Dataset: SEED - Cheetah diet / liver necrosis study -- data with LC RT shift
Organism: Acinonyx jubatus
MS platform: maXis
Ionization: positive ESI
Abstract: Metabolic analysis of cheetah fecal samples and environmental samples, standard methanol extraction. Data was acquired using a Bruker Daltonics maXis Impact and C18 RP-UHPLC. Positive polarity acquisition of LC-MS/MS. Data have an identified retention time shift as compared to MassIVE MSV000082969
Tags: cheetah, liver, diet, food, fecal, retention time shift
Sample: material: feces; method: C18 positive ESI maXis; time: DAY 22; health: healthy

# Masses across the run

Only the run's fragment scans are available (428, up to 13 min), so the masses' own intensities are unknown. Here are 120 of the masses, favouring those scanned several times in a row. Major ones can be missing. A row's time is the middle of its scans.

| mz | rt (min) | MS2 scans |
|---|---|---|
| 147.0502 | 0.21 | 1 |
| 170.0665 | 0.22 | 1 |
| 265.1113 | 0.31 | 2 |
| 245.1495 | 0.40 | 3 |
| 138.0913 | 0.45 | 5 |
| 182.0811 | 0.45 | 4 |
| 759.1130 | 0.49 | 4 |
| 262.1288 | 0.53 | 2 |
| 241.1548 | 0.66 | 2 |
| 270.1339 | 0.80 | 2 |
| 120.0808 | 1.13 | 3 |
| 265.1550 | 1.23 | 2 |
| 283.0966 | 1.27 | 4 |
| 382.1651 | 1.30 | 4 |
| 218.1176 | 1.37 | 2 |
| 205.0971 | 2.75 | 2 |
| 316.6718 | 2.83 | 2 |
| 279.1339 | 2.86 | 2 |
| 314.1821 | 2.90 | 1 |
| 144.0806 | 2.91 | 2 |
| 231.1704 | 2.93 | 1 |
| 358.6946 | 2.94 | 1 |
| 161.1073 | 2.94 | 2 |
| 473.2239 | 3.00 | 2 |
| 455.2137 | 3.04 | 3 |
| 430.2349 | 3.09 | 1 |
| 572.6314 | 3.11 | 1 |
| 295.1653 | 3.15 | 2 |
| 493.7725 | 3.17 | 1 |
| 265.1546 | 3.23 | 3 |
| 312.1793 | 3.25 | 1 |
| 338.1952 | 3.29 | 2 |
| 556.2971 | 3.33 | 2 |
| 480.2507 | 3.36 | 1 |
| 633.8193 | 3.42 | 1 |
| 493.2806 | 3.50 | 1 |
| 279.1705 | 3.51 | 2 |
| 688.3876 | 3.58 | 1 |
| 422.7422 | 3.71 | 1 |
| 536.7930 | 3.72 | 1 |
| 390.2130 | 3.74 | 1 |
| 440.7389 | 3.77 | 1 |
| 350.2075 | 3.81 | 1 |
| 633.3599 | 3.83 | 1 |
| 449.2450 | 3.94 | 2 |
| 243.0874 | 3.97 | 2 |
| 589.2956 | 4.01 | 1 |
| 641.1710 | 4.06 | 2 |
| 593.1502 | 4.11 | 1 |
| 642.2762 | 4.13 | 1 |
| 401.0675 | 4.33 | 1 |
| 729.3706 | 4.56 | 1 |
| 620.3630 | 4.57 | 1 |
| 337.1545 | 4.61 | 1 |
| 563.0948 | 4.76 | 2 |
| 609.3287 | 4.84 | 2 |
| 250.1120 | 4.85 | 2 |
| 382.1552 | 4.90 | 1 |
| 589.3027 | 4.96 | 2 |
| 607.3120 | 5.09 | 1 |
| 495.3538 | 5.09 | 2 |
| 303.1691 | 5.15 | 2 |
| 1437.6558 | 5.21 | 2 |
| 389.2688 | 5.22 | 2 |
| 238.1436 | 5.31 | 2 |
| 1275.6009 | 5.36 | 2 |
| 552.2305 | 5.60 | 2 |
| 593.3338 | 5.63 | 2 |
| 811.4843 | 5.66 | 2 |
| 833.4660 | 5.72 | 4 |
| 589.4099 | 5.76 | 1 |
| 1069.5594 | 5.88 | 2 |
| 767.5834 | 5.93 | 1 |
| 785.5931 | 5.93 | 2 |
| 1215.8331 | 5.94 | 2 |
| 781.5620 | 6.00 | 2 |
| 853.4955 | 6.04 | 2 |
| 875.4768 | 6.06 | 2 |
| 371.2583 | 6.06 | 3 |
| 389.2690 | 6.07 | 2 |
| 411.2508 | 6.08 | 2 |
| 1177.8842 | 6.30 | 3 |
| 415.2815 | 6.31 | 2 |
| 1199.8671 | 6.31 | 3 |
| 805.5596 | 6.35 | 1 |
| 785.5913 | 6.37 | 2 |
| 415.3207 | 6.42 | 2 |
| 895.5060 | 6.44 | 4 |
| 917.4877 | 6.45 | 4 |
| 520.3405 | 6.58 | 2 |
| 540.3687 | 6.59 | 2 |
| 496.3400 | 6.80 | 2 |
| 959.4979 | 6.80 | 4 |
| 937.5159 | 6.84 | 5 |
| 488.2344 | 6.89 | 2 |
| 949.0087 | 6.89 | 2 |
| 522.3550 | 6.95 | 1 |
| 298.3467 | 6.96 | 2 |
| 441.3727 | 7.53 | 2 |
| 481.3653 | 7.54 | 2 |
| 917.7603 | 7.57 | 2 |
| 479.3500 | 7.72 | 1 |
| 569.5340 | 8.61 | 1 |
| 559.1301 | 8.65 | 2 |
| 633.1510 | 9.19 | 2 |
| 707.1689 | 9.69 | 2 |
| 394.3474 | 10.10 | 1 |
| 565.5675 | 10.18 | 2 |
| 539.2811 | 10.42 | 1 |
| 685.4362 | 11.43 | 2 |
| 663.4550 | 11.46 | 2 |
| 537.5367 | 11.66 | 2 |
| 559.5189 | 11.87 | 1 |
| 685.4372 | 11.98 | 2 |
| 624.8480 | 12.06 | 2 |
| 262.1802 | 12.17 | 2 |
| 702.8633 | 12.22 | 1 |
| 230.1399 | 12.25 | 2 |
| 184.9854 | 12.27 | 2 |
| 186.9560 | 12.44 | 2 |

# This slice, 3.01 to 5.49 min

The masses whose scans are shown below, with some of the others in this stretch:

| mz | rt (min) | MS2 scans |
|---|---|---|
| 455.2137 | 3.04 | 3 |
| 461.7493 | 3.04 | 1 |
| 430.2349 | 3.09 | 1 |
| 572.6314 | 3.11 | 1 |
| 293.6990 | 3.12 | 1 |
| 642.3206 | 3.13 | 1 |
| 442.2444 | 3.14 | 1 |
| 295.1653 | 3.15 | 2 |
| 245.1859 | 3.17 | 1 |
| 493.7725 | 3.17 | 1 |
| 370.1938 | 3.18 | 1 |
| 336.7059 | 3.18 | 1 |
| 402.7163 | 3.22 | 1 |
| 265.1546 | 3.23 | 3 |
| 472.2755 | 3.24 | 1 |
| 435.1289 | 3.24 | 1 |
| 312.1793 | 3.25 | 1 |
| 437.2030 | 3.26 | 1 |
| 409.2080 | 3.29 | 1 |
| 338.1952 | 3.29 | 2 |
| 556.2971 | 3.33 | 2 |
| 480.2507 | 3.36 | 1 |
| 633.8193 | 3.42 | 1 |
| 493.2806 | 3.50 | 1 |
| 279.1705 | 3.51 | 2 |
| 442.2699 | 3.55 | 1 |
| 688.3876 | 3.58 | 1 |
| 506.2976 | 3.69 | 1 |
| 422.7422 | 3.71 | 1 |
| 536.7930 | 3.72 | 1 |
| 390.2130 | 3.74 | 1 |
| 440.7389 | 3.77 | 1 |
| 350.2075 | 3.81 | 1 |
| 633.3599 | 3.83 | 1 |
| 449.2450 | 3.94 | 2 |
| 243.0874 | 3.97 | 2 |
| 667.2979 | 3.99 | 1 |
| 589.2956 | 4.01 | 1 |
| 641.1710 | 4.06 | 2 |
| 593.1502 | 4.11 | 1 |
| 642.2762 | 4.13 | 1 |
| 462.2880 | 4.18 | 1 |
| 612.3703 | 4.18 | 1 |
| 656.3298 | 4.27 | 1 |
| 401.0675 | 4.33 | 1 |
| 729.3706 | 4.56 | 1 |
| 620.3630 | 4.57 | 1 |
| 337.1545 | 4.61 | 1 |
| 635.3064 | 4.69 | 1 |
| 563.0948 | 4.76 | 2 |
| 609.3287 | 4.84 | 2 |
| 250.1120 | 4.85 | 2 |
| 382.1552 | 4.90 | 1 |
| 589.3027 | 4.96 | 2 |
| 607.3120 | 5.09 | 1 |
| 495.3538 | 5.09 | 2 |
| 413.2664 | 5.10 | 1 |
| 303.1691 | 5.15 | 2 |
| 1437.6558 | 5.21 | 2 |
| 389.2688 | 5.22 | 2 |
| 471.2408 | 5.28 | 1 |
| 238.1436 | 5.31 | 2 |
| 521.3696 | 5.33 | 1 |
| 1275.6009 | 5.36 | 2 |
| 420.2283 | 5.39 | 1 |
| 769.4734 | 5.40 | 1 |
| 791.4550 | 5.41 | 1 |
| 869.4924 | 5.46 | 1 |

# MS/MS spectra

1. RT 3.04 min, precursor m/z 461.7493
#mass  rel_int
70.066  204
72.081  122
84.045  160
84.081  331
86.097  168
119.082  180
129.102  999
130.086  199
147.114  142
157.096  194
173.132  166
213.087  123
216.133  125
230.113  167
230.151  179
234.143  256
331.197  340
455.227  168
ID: Low-mass fragments fit 173.132 C13H17+, 129.102 C6H13N2O+, 86.097 C5H12N+, 84.081 C5H10N+, 70.066 C4H8N+. Formula: undetermined. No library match.

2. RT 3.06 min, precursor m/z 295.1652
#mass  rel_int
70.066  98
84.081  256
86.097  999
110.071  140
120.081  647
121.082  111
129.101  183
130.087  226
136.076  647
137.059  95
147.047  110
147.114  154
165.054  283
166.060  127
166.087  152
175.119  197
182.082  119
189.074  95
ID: [M+H]+ of C15H22N2O4; a weak lead is H-Leu-Tyr-OH, CC(C)CC(N)C(=O)NC(Cc1ccc(O)cc1)C(=O)O or something close to it. Likely class: Carboxylic acids and derivatives.
Possible structures for C15H22N2O4 [M+H]+ (probability):
- H-Leu-Tyr-OH, CC(C)CC(N)C(=O)NC(Cc1ccc(O)cc1)C(=O)O 0.24
- Ile-Tyr, CCC(C)C(N)C(=O)NC(Cc1ccc(O)cc1)C(=O)O 0.05
- none of these 0.71

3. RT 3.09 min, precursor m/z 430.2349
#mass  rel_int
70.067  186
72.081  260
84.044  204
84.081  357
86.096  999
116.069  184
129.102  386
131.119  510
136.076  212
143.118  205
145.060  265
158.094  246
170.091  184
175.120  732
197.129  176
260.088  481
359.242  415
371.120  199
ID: Low-mass fragments fit 145.060 C5H9N2O3+, 131.119 C6H15N2O+, 86.096 C5H12N+, 84.081 C5H10N+, 72.081 C4H10N+. Formula: undetermined. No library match.

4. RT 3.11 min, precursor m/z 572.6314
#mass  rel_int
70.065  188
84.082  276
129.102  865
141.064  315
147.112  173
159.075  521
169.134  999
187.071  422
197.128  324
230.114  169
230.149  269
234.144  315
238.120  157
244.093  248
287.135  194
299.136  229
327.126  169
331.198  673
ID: Low-mass fragments fit 169.134 C9H17N2O+, 147.112 C6H15N2O2+, 129.102 C6H13N2O+, 84.082 C5H10N+, 70.065 C4H8N+. Formula: undetermined. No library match.

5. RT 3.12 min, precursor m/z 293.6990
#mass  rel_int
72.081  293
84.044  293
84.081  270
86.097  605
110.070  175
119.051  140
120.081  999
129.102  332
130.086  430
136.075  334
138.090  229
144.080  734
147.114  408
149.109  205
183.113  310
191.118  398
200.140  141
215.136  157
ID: Low-mass fragments fit 86.097 C5H12N+, 84.081 C5H10N+, 84.044 C4H6NO+, 72.081 C4H10N+. Formula: undetermined. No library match.

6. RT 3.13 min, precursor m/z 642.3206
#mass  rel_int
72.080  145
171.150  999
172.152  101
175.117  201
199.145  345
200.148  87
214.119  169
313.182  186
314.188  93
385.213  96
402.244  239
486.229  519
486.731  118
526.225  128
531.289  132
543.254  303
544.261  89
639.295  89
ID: Low-mass fragments fit 171.150 C9H19N2O+, 72.080 C4H10N+. Formula: undetermined. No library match.

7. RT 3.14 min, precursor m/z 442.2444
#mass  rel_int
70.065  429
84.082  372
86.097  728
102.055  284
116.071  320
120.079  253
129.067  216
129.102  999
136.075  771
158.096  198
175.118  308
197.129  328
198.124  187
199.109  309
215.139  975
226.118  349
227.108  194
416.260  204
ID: Low-mass fragments fit 158.096 C11H12N+, 116.071 C5H10NO2+, 102.055 C4H8NO2+, 86.097 C5H12N+, 70.065 C4H8N+. Formula: undetermined. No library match.

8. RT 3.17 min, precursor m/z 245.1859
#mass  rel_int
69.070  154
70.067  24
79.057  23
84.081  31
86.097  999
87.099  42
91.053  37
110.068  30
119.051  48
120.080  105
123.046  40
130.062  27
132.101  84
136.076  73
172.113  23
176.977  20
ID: C12H25N2O3+; most likely C12H24N2O3 as [M+H]+. No structure assigned. A better scan would help confirm this.

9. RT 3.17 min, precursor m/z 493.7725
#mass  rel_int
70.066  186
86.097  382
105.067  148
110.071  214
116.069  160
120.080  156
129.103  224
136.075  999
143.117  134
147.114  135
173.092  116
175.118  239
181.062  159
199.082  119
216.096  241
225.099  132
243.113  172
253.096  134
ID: Low-mass fragments fit 129.103 C6H13N2O+, 120.080 C8H10N+, 110.071 C5H8N3+. Formula: undetermined. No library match.

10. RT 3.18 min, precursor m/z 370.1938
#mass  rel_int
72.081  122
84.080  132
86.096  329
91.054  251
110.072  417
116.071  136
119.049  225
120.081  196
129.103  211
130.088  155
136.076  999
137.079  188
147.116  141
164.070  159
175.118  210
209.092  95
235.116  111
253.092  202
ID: Low-mass fragments fit 136.076 C8H10NO+, 129.103 C6H13N2O+, 120.081 C8H10N+, 91.054 C7H7+, 86.096 C5H12N+. Formula: undetermined. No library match.

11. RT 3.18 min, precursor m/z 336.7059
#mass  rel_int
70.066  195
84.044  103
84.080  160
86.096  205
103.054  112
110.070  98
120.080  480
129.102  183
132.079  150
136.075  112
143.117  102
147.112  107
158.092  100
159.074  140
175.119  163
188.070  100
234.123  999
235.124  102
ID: Low-mass fragments fit 129.102 C6H13N2O+, 120.080 C8H10N+, 103.054 C8H7+, 86.096 C5H12N+, 84.044 C4H6NO+. Formula: undetermined. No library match.

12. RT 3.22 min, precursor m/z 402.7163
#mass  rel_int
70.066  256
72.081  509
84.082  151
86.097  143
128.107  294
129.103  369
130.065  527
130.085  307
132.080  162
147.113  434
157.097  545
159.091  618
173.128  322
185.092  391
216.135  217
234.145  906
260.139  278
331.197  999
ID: Low-mass fragments fit 159.091 C10H11N2+, 147.113 C6H15N2O2+, 130.065 C9H8N+, 129.103 C6H13N2O+, 72.081 C4H10N+. Formula: undetermined. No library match.

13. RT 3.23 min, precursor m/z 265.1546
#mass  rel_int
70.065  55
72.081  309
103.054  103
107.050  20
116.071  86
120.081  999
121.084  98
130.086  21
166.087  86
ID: C14H21N2O3+; most likely C14H20N2O3 as [M+H]+. No structure assigned.
Possible structures for C14H20N2O3 [M+H]+ (probability):
- Valylphenylalanine, CC(C)C(N)C(=O)NC(Cc1ccccc1)C(=O)O 0.10
- none of these 0.90

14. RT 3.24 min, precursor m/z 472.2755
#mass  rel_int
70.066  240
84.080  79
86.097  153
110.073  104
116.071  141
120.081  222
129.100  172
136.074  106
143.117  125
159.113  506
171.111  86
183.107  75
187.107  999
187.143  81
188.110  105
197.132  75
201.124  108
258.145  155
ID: C21H38N5O7+; most likely C21H37N5O7 as [M+H]+. No structure assigned. A better scan would help confirm this.

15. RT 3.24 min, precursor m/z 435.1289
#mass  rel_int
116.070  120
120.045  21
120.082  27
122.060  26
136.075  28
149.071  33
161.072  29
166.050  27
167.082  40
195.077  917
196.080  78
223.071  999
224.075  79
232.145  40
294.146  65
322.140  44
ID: Ion formula C21H23O10+; adduct and structure open. A better scan would help confirm this. Much of the strong signal is not assigned to this ion.

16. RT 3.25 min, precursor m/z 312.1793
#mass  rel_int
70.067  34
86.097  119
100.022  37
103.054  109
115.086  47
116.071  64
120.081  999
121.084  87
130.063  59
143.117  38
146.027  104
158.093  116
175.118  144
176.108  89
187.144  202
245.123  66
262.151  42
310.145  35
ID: Low-mass fragments fit 120.081 C8H10N+, 116.071 C5H10NO2+, 103.054 C8H7+, 86.097 C5H12N+. Formula: undetermined. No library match.

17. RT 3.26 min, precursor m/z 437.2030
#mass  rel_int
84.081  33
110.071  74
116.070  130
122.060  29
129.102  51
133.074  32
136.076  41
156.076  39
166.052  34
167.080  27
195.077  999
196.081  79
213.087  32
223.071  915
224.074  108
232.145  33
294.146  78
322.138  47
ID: Assigned ions: 294.146 C14H20N3O4+, 223.071 C10H11N2O4+, 195.077 C9H11N2O3+, 116.070 C5H10NO2+. Tentative composition C20H29N4O7+.

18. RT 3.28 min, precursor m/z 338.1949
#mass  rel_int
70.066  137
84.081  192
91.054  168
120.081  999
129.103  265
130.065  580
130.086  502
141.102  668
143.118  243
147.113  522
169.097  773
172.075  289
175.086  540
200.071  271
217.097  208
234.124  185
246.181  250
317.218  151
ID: Low-mass fragments fit 147.113 C6H15N2O2+, 141.102 C7H13N2O+, 130.086 C6H12NO2+, 130.065 C9H8N+, 120.081 C8H10N+. Formula: undetermined. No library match.

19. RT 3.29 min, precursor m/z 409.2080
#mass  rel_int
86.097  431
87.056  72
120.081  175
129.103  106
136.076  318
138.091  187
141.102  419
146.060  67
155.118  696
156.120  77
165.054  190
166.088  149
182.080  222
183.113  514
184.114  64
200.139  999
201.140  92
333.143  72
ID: [M+H]+ of C19H28N4O6; a weak lead is Asn-Leu-Tyr, CC(C)CC(NC(=O)C(N)CC(N)=O)C(=O)NC(Cc1ccc(O)cc1)C(=O)O or something close to it. Likely class: Polypeptides.
Possible structures for C19H28N4O6 [M+H]+ (probability):
- Asn-Leu-Tyr, CC(C)CC(NC(=O)C(N)CC(N)=O)C(=O)NC(Cc1ccc(O)cc1)C(=O)O 0.42
- Asn-Ile-Tyr, CCC(C)C(NC(=O)C(N)CC(N)=O)C(=O)NC(Cc1ccc(O)cc1)C(=O)O 0.10
- none of these 0.48

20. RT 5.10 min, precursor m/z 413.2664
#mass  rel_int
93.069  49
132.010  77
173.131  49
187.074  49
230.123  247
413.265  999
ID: Tentative composition C24H38NaO4+. A better scan would help confirm this.

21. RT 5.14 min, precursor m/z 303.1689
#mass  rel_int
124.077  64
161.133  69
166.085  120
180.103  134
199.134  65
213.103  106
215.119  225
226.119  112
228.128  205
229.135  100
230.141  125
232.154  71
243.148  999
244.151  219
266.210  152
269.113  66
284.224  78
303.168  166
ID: Losses from the precursor: C2H4O2 to 243.148. [M+H]+ of C17H22N2O3; a weak lead is CCC1=C(C)C(=O)NC1=Cc1[nH]c(C)c(CCC(=O)O)c1C or something close to it. A better scan would help confirm this.
Possible structures for C17H22N2O3 [M+H]+ (probability):
- CCC1=C(C)C(=O)NC1=Cc1[nH]c(C)c(CCC(=O)O)c1C 0.18
- CCC1=C(CC)C(=Cc2[nH]cc(CCC(=O)O)c2C)NC1=O 0.04
- CCC1=C(C)C(=O)NC1=Cc1cc(C)c(CCCC(=O)O)[nH]1 0.03
- none of these 0.75

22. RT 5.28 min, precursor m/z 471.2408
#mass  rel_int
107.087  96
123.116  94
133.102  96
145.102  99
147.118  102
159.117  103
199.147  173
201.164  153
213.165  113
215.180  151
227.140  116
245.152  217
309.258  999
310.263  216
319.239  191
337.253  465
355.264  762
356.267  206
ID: Peaks explained: 309.258 C23H33+, 245.152 C16H21O2+, 215.180 C16H23+, 201.164 C15H21+, 199.147 C15H19+, 159.117 C12H15+. C24H39O7S+; most likely C24H38O7S as [M+H]+. No structure assigned.

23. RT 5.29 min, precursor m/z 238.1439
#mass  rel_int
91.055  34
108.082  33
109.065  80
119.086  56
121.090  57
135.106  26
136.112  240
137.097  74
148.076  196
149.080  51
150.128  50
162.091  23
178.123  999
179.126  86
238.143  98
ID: Losses from the precursor: C2H4O2 to 178.123. C13H20NO3+; most likely C13H19NO3 as [M+H]+. No structure assigned.

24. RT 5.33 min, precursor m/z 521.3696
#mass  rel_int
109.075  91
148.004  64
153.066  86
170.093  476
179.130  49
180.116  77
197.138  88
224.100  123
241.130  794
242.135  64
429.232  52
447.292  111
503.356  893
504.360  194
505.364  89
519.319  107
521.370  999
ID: Ion formula C28H49N4O5+; adduct and structure open. A better scan would help confirm this.

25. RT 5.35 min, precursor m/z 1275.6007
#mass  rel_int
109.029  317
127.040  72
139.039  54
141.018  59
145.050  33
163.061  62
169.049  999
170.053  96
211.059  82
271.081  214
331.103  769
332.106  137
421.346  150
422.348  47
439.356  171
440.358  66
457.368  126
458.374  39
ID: Likely Soyasaponin Af, CC(=O)OCC1OC(OC2C(O)COC(OC3C(O)C(C)(C)CC4C5=CCC6C7(C)CCC(OC8OC(C(=O)O)C(O)C(O)C8OC8OC(CO)C(O)C(O)C8O)C(C)(CO)C7CCC6(C)C5(C)CCC43C)C2O)C(OC(C)=O)C(OC(C)=O)C1OC(C)=O or a close isomer (C61H94O28, [M+H]+).

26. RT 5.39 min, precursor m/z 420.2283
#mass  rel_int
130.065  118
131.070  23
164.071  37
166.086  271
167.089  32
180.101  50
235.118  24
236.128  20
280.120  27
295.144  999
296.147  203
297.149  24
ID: Tentative composition C25H30N3O3+.

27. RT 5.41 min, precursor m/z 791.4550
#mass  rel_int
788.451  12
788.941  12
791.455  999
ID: Ion formula C41H68NaO13+; adduct and structure open. This ion alone may not settle the call.

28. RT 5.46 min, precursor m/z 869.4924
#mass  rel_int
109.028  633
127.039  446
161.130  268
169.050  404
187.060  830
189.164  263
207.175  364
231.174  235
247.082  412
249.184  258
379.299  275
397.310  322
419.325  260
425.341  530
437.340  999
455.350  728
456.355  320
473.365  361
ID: Low-mass fragments fit 127.039 C6H7O3+. Formula: undetermined. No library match.

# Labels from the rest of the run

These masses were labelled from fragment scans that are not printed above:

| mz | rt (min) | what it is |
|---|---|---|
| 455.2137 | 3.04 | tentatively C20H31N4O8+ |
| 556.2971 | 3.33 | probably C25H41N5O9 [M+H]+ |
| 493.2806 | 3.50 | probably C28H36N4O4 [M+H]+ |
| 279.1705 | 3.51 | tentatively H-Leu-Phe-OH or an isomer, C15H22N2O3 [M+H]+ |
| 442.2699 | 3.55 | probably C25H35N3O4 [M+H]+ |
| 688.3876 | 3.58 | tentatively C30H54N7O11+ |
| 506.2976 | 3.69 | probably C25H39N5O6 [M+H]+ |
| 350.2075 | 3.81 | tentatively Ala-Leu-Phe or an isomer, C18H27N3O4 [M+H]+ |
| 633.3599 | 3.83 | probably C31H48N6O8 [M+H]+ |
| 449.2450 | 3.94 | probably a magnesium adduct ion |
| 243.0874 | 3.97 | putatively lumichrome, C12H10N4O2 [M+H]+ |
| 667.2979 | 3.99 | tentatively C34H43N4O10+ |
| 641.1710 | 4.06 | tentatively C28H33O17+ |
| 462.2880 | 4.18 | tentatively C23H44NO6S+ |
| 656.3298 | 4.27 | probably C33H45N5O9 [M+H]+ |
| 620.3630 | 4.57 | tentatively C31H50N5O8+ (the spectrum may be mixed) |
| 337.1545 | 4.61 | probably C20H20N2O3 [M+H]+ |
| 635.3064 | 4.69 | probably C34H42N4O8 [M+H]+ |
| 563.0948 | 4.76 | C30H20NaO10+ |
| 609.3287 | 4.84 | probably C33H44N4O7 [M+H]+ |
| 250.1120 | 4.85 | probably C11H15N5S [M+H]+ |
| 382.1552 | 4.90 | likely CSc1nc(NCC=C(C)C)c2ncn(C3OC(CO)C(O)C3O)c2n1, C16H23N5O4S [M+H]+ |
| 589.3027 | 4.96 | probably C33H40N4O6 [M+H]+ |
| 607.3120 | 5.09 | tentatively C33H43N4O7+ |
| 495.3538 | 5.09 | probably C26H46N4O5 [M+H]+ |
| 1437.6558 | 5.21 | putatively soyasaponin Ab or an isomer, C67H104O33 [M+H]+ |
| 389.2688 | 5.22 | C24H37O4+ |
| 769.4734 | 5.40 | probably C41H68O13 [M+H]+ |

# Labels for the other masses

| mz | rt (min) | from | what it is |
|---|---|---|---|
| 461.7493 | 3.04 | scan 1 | not assigned |
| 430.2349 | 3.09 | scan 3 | not assigned |
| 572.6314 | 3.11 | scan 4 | not assigned |
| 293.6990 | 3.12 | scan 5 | not assigned |
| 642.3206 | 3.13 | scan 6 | not assigned |
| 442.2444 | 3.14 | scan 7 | not assigned |
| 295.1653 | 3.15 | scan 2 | tentatively H-Leu-Tyr-OH or an isomer, C15H22N2O4 [M+H]+ |
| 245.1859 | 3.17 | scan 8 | probably C12H24N2O3 [M+H]+ |
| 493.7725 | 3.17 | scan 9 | not assigned |
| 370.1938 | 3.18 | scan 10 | not assigned |
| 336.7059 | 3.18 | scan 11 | not assigned |
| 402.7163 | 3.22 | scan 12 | not assigned |
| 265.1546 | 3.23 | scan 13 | probably C14H20N2O3 [M+H]+ |
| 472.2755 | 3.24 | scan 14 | probably C21H37N5O7 [M+H]+ |
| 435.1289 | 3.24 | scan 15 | probably C21H23O10+ (the spectrum may be mixed) |
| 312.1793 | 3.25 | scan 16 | not assigned |
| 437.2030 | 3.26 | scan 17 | tentatively C20H29N4O7+ |
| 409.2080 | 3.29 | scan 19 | tentatively Asn-Leu-Tyr or an isomer, C19H28N4O6 [M+H]+ |
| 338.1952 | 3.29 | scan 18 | not assigned |
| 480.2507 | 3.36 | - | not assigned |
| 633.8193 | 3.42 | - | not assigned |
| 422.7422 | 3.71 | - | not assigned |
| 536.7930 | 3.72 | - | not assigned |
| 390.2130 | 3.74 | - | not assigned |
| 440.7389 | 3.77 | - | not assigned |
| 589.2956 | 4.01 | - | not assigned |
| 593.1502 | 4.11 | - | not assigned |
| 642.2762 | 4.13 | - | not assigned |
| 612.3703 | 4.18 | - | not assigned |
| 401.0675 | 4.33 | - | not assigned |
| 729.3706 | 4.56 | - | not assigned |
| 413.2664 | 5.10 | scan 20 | tentatively C24H38NaO4+ |
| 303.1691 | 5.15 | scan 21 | tentatively CCC1=C(C)C(=O)NC1=Cc1[nH]c(C)c(CCC(=O)O)c1C or an isomer, C17H22N2O3 [M+H]+ |
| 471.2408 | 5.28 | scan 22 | probably C24H38O7S [M+H]+ |
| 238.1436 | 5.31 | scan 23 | probably C13H19NO3 [M+H]+ |
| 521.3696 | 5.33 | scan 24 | probably C28H49N4O5+ |
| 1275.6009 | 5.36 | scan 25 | likely Soyasaponin Af or an isomer, C61H94O28 [M+H]+ |
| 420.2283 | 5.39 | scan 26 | tentatively C25H30N3O3+ |
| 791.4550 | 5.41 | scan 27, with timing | probably [M+Na]+ of the molecule that gives 769.4734 (C41H68O13) |
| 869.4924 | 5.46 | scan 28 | not assigned |

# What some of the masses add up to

- At 5.40 min, 2 masses probably come from one molecule, C41H68O13: 769.4734 [M+H]+ and 791.4550 [M+Na]+.